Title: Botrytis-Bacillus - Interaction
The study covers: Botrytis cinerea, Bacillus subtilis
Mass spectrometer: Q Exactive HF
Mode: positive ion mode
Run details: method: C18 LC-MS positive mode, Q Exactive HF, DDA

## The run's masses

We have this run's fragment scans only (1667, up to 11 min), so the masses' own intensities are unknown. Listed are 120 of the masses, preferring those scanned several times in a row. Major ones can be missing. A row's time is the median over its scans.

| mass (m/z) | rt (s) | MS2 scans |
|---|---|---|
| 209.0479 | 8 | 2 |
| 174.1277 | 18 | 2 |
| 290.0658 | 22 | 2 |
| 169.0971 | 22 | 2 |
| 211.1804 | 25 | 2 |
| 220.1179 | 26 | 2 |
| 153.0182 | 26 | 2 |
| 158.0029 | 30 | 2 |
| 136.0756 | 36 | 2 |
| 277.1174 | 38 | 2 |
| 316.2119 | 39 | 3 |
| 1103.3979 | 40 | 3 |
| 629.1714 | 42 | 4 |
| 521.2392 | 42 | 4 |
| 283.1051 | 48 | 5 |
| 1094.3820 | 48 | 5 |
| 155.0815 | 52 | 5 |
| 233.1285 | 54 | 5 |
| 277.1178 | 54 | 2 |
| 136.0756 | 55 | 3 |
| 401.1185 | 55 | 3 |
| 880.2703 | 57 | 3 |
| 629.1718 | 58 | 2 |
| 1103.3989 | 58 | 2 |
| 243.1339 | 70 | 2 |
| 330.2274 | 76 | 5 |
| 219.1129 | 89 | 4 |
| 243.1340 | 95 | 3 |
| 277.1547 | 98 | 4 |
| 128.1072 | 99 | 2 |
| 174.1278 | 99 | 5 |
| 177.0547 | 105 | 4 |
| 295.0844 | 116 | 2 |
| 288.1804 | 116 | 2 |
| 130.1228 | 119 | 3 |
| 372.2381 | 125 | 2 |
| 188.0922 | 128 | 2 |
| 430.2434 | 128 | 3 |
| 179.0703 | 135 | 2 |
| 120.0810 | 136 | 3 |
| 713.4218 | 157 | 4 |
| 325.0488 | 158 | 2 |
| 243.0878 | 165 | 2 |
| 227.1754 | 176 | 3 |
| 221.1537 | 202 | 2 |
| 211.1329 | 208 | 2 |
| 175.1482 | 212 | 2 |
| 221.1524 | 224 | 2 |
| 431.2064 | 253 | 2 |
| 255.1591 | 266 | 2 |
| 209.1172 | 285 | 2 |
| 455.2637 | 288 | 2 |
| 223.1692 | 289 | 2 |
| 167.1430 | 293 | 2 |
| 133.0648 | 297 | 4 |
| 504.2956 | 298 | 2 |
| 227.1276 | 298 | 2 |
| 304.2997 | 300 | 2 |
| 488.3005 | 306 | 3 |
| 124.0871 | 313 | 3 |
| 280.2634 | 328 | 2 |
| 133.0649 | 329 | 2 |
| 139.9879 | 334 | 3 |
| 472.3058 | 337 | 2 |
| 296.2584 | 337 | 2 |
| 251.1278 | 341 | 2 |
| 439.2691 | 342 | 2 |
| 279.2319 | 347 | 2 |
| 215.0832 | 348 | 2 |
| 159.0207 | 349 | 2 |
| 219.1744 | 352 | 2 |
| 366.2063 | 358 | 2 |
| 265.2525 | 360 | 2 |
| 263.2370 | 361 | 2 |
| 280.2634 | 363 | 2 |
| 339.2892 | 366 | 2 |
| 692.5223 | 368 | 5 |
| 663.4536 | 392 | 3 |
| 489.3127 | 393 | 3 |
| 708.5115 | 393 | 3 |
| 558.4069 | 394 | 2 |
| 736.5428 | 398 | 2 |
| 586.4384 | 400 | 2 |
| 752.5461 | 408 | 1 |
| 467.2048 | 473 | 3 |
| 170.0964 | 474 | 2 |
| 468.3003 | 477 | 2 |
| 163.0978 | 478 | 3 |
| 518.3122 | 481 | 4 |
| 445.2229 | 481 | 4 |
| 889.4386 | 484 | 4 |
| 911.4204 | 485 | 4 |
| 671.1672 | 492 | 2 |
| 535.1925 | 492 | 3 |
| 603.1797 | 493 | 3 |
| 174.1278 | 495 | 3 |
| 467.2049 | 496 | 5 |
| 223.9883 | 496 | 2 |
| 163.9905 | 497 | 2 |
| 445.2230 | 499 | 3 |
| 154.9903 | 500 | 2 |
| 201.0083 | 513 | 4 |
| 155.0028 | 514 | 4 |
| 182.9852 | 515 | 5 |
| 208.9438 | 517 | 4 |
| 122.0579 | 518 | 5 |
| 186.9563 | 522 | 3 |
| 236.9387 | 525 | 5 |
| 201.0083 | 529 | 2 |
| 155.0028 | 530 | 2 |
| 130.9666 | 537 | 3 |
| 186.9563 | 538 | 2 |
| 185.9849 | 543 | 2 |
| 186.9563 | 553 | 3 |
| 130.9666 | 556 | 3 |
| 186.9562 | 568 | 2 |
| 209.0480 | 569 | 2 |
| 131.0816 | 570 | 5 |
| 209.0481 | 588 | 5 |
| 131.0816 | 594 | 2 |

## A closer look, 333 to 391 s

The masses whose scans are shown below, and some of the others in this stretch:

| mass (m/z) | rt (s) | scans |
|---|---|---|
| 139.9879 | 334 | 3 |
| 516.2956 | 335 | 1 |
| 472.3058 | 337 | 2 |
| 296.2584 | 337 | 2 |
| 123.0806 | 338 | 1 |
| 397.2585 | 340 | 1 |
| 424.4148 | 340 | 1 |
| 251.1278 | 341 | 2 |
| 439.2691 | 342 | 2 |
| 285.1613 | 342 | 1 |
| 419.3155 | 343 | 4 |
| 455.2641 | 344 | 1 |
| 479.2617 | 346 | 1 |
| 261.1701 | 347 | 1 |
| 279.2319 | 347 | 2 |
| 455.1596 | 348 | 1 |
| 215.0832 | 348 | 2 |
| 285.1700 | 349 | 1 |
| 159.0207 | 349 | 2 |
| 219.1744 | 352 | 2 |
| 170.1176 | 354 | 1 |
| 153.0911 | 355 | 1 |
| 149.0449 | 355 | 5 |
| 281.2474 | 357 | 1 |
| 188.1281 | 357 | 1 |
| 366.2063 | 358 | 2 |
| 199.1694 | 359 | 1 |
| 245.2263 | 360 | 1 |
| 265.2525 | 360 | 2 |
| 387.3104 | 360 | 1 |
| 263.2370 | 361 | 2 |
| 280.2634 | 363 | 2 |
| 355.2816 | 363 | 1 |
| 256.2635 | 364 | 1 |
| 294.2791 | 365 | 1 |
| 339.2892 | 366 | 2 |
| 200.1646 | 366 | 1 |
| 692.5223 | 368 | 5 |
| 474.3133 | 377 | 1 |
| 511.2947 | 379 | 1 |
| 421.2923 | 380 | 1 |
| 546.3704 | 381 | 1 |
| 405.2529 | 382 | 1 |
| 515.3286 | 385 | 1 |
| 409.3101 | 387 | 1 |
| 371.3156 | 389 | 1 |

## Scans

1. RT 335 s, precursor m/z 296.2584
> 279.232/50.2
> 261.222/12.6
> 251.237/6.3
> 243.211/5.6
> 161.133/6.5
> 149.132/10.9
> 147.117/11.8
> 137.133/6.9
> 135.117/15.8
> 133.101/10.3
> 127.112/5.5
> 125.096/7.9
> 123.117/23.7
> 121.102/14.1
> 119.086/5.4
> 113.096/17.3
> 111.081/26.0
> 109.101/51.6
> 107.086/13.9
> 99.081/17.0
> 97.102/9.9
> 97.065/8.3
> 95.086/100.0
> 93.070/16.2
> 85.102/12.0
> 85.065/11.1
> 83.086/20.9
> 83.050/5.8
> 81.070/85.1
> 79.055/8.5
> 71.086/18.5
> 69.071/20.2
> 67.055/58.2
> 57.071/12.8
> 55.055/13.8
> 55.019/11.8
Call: The ion is C18H34NO2+. Confidence 1.00.

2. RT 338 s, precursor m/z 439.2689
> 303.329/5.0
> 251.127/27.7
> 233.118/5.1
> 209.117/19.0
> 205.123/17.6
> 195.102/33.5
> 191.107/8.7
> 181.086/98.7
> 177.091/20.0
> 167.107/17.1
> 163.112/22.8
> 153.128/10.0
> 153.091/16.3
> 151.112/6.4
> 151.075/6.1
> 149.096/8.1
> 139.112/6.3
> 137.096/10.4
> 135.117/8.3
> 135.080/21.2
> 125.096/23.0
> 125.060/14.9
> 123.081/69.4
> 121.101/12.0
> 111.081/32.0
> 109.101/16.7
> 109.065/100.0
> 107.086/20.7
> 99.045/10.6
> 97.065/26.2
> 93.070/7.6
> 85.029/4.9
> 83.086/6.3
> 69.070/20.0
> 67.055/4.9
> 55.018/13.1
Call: Assigned product ions: 195.102 C11H15O3+, 181.086 C10H13O3+, 123.081 C8H11O+, 111.081 C7H11O+, 109.065 C7H9O+, 97.065 C6H9O+. The ion is C24H39O7+. Confidence 1.00.

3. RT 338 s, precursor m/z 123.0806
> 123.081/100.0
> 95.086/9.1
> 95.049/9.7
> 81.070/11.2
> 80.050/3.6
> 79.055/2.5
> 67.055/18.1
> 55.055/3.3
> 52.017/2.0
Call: Mass differences fit CO to 95.086, C2H4 to 95.049, C2H2O to 81.070. Ion C8H11O+, likely [M+H]+ of C8H10O; structure open. Confidence 0.81.

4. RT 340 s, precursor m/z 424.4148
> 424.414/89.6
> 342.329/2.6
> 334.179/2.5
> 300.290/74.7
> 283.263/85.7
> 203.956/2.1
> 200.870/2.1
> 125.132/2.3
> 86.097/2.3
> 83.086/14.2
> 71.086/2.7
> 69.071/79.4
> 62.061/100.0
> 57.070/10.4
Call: Assigned product ions: 283.263 C18H35O2+, 62.061 C2H8NO+. Ion C27H54NO2+, likely [M+H]+ of C27H53NO2; structure open. Confidence 0.95. Likely class: Fatty Acyls.
Structure candidates for C27H53NO2 [M+H]+, most likely first: CCCCCCCCCCCCCCCC(=O)OCCN1C(C)(C)CCCC1(C)C (in silico) 19%; none of these 81%

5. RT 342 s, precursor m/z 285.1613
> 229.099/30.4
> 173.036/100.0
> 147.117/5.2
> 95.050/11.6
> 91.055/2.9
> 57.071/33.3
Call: Ion C15H26O3P+, likely [M+H]+ of C15H25O3P; structure open. Confidence 0.98. Likely class: Benzene and substituted derivatives.
Structure candidates for C15H25O3P [M+H]+, most likely first: (2,4-ditert-butylphenoxy)-methylphosphinic acid, CC(C)(C)c1ccc(OP(C)(=O)O)c(C(C)(C)C)c1 32%; (2,4-ditert-butylphenyl) methyl hydrogen phosphite, COP(O)Oc1ccc(C(C)(C)C)cc1C(C)(C)C 18%; none of these 50%

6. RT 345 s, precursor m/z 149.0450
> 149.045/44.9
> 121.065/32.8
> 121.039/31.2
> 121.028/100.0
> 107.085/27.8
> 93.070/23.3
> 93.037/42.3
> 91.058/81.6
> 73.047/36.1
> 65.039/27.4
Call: No confident formula. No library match.

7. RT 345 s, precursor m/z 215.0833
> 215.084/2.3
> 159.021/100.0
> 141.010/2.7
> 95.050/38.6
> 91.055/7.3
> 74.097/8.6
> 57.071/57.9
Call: Mass differences fit C4H8 to 159.021. Ion C10H16O3P+, likely [M+H]+ of C10H15O3P; structure open. Confidence 0.83.
Structure candidates for C10H15O3P [M+H]+, most likely first: tert-butyl(phenoxy)phosphinic acid, CC(C)(C)P(=O)(O)Oc1ccccc1 14%; (2-tert-butylphenyl) dihydrogen phosphite, CC(C)(C)c1ccccc1OP(O)O 4%; none of these 82%

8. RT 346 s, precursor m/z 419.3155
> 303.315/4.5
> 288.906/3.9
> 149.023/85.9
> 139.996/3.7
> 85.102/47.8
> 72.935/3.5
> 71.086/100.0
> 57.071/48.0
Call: Assigned ions: 149.023 C8H5O3+, 85.102 C6H13+, 71.086 C5H11+, 57.071 C4H9+. Ion C26H43O4+, likely [M+H]+ of C26H42O4; structure open. Confidence 0.98. Likely class: Benzene and substituted derivatives.

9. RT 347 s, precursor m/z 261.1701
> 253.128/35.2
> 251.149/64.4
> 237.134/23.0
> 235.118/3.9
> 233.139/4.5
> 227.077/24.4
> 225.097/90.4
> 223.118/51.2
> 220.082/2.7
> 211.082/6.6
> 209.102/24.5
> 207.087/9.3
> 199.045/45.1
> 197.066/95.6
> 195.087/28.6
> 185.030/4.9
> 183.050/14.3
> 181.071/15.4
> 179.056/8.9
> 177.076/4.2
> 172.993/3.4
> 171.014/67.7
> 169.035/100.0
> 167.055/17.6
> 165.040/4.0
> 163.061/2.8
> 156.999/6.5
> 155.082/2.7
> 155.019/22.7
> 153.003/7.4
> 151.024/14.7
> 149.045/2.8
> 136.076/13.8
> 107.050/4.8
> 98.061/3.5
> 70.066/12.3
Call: By mass alone: 136.076 C8H10NO+, 70.066 C4H8N+. No confident formula. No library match.

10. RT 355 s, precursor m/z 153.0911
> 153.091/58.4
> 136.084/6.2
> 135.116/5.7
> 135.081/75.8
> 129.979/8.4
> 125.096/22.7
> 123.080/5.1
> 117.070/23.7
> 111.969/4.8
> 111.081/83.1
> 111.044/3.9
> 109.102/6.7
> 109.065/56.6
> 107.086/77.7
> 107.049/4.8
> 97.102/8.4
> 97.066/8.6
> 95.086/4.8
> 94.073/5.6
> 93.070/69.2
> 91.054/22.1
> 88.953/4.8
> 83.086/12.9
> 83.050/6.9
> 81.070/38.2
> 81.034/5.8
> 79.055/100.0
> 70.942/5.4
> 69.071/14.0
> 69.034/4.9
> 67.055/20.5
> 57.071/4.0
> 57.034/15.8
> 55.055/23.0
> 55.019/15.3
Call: The ion is C9H13O2+. Confidence 1.00.

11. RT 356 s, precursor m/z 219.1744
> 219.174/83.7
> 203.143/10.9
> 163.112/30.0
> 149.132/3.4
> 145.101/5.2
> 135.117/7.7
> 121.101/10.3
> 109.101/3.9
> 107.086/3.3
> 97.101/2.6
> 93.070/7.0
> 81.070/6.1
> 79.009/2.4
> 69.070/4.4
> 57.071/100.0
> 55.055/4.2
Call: Ion C15H23O+, likely [M+H]+ of C15H22O; structure open. Confidence 0.90.
Structure candidates, most likely first: 3,5-Di-tert-butylbenzaldehyde, CC(C)(C)c1cc(C=O)cc(C(C)(C)C)c1 as [M+H]+ 35%; 3,5-Di-tert-butyl-4-hydroxybenzyl alcohol, CC(C)(C)c1cc(CO)cc(C(C)(C)C)c1O as [M+H-H2O]+ 8%; none of these 57%

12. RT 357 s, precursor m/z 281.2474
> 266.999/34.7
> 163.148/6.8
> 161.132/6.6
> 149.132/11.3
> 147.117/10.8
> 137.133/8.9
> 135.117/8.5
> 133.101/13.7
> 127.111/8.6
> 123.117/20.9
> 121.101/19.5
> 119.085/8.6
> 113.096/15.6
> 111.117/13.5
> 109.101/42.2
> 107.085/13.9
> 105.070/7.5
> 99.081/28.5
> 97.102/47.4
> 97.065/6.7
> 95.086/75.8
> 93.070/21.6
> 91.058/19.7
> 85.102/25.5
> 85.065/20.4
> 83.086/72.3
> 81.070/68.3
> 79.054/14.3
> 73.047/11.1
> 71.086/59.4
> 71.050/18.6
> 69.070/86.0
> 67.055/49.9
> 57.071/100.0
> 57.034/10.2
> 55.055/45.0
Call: Assigned product ions: 95.086 C7H11+, 69.070 C5H9+, 57.071 C4H9+. The ion is C18H33O2+. Confidence 1.00. Likely class: Fatty Acyls.

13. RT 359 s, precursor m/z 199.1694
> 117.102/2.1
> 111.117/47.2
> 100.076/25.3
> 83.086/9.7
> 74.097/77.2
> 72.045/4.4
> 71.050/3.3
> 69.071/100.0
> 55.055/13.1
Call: Ion C12H23O2+, likely [M+H]+ of C12H22O2; structure open. Confidence 0.96.

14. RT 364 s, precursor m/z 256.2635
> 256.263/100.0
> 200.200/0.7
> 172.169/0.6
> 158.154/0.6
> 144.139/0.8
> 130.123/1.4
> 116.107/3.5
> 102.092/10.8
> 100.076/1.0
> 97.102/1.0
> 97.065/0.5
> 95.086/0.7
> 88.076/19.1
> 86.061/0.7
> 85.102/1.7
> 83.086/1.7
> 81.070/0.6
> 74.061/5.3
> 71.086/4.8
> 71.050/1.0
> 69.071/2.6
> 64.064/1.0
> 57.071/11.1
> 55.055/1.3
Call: [M+H]+ of Palmitamide (C16H33NO); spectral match. CCCCCCCCCCCCCCCC(N)=O In shorthand, FA 16:0 amide. Chain, branch and double-bond positions are not determined. Class: Fatty Acyls.

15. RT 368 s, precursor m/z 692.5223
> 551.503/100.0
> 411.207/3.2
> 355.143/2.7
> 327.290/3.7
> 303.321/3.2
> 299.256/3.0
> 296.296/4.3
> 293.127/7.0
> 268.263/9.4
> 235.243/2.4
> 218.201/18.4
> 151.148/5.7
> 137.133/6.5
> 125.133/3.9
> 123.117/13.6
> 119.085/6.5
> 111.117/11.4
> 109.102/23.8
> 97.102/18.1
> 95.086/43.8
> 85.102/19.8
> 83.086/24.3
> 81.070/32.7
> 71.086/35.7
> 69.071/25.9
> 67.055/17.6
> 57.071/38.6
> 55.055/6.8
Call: [M+H]+ of PE 32:0, C37H74NO8P (rule-based lipid annotation).

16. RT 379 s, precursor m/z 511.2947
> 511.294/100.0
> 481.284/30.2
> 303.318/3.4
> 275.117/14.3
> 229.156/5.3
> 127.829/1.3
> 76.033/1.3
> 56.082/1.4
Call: Mass differences fit CH2O to 481.284. Ion C29H45NaO4P+, likely [M+Na]+ of C29H45O4P; structure open. Another ion of the same compound would help confirm this. Confidence 0.83.

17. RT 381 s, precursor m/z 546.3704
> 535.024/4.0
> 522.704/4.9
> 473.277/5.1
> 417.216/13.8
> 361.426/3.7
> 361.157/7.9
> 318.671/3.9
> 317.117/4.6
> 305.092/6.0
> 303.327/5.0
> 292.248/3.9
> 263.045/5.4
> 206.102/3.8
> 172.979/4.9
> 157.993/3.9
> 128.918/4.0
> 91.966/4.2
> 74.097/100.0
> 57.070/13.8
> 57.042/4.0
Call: By mass alone: 74.097 C4H12N+, 57.070 C4H9+. No confident formula. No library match.

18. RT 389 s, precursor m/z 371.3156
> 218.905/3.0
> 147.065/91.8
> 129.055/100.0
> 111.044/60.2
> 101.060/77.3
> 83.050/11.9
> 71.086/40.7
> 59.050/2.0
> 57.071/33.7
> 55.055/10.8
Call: Neutral formula C22H42O4 ([M+H]+); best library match Di(2-ethylhexyl) adipate, SMILES CCCCC(CC)COC(=O)CCCCC(=O)OCC(CC)CCCC. (Fatty Acyls)

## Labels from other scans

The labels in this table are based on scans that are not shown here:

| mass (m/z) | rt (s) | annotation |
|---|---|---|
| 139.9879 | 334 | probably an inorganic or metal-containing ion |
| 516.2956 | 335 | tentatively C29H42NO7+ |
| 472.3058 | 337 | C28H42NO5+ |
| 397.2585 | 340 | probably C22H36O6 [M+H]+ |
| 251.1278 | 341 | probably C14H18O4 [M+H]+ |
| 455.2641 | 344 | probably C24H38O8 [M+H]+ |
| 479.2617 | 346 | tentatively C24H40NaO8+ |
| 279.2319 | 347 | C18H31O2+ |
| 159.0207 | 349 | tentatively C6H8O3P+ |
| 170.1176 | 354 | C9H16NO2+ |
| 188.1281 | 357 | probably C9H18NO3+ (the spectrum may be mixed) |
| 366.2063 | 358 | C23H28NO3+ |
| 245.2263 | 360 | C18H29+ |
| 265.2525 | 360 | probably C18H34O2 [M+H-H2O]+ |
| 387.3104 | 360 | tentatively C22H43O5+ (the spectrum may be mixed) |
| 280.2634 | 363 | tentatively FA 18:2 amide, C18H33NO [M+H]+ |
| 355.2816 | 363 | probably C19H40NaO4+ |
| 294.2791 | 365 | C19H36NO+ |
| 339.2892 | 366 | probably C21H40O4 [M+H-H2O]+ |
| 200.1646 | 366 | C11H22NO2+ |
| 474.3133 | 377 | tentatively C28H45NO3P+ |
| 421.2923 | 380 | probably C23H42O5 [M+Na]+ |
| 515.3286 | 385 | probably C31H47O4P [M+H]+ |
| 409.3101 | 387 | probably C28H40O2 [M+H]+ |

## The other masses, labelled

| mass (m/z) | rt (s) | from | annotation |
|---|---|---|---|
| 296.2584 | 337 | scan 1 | C18H34NO2+ |
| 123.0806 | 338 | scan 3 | probably C8H10O [M+H]+ |
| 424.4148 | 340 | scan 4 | probably C27H53NO2 [M+H]+ |
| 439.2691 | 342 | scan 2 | C24H39O7+ |
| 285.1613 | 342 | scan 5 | probably C15H25O3P [M+H]+ |
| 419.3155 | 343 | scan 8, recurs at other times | probably C26H42O4 [M+H]+ (perhaps background, or a peak's tail) |
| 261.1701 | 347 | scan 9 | no label |
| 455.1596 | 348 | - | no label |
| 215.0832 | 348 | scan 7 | probably C10H15O3P [M+H]+ |
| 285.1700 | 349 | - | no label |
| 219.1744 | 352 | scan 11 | probably C15H22O [M+H]+ |
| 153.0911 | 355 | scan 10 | C9H13O2+ |
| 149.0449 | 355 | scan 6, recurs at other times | no label (perhaps background, or a peak's tail) |
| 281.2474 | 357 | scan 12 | C18H33O2+ |
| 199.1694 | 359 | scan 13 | probably C12H22O2 [M+H]+ |
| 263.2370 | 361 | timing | probably [M+H-NH3]+ of the molecule that gives 280.2634 (tentatively FA 18:2 amide) |
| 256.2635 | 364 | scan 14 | putatively Palmitamide or an isomer, C16H33NO [M+H]+, usually a lab contaminant |
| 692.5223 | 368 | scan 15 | PE 32:0, C37H74NO8P [M+H]+ |
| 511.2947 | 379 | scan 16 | probably C29H45O4P [M+Na]+ |
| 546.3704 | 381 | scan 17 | no label |
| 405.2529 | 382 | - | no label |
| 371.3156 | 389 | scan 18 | putatively Di(2-ethylhexyl) adipate, C22H42O4 [M+H]+, usually a lab contaminant |

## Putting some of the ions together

- At 363 s, 2 masses probably come from one molecule, tentatively FA 18:2 amide (C18H33NO): 280.2634 [M+H]+ and 263.2370 [M+H-NH3]+.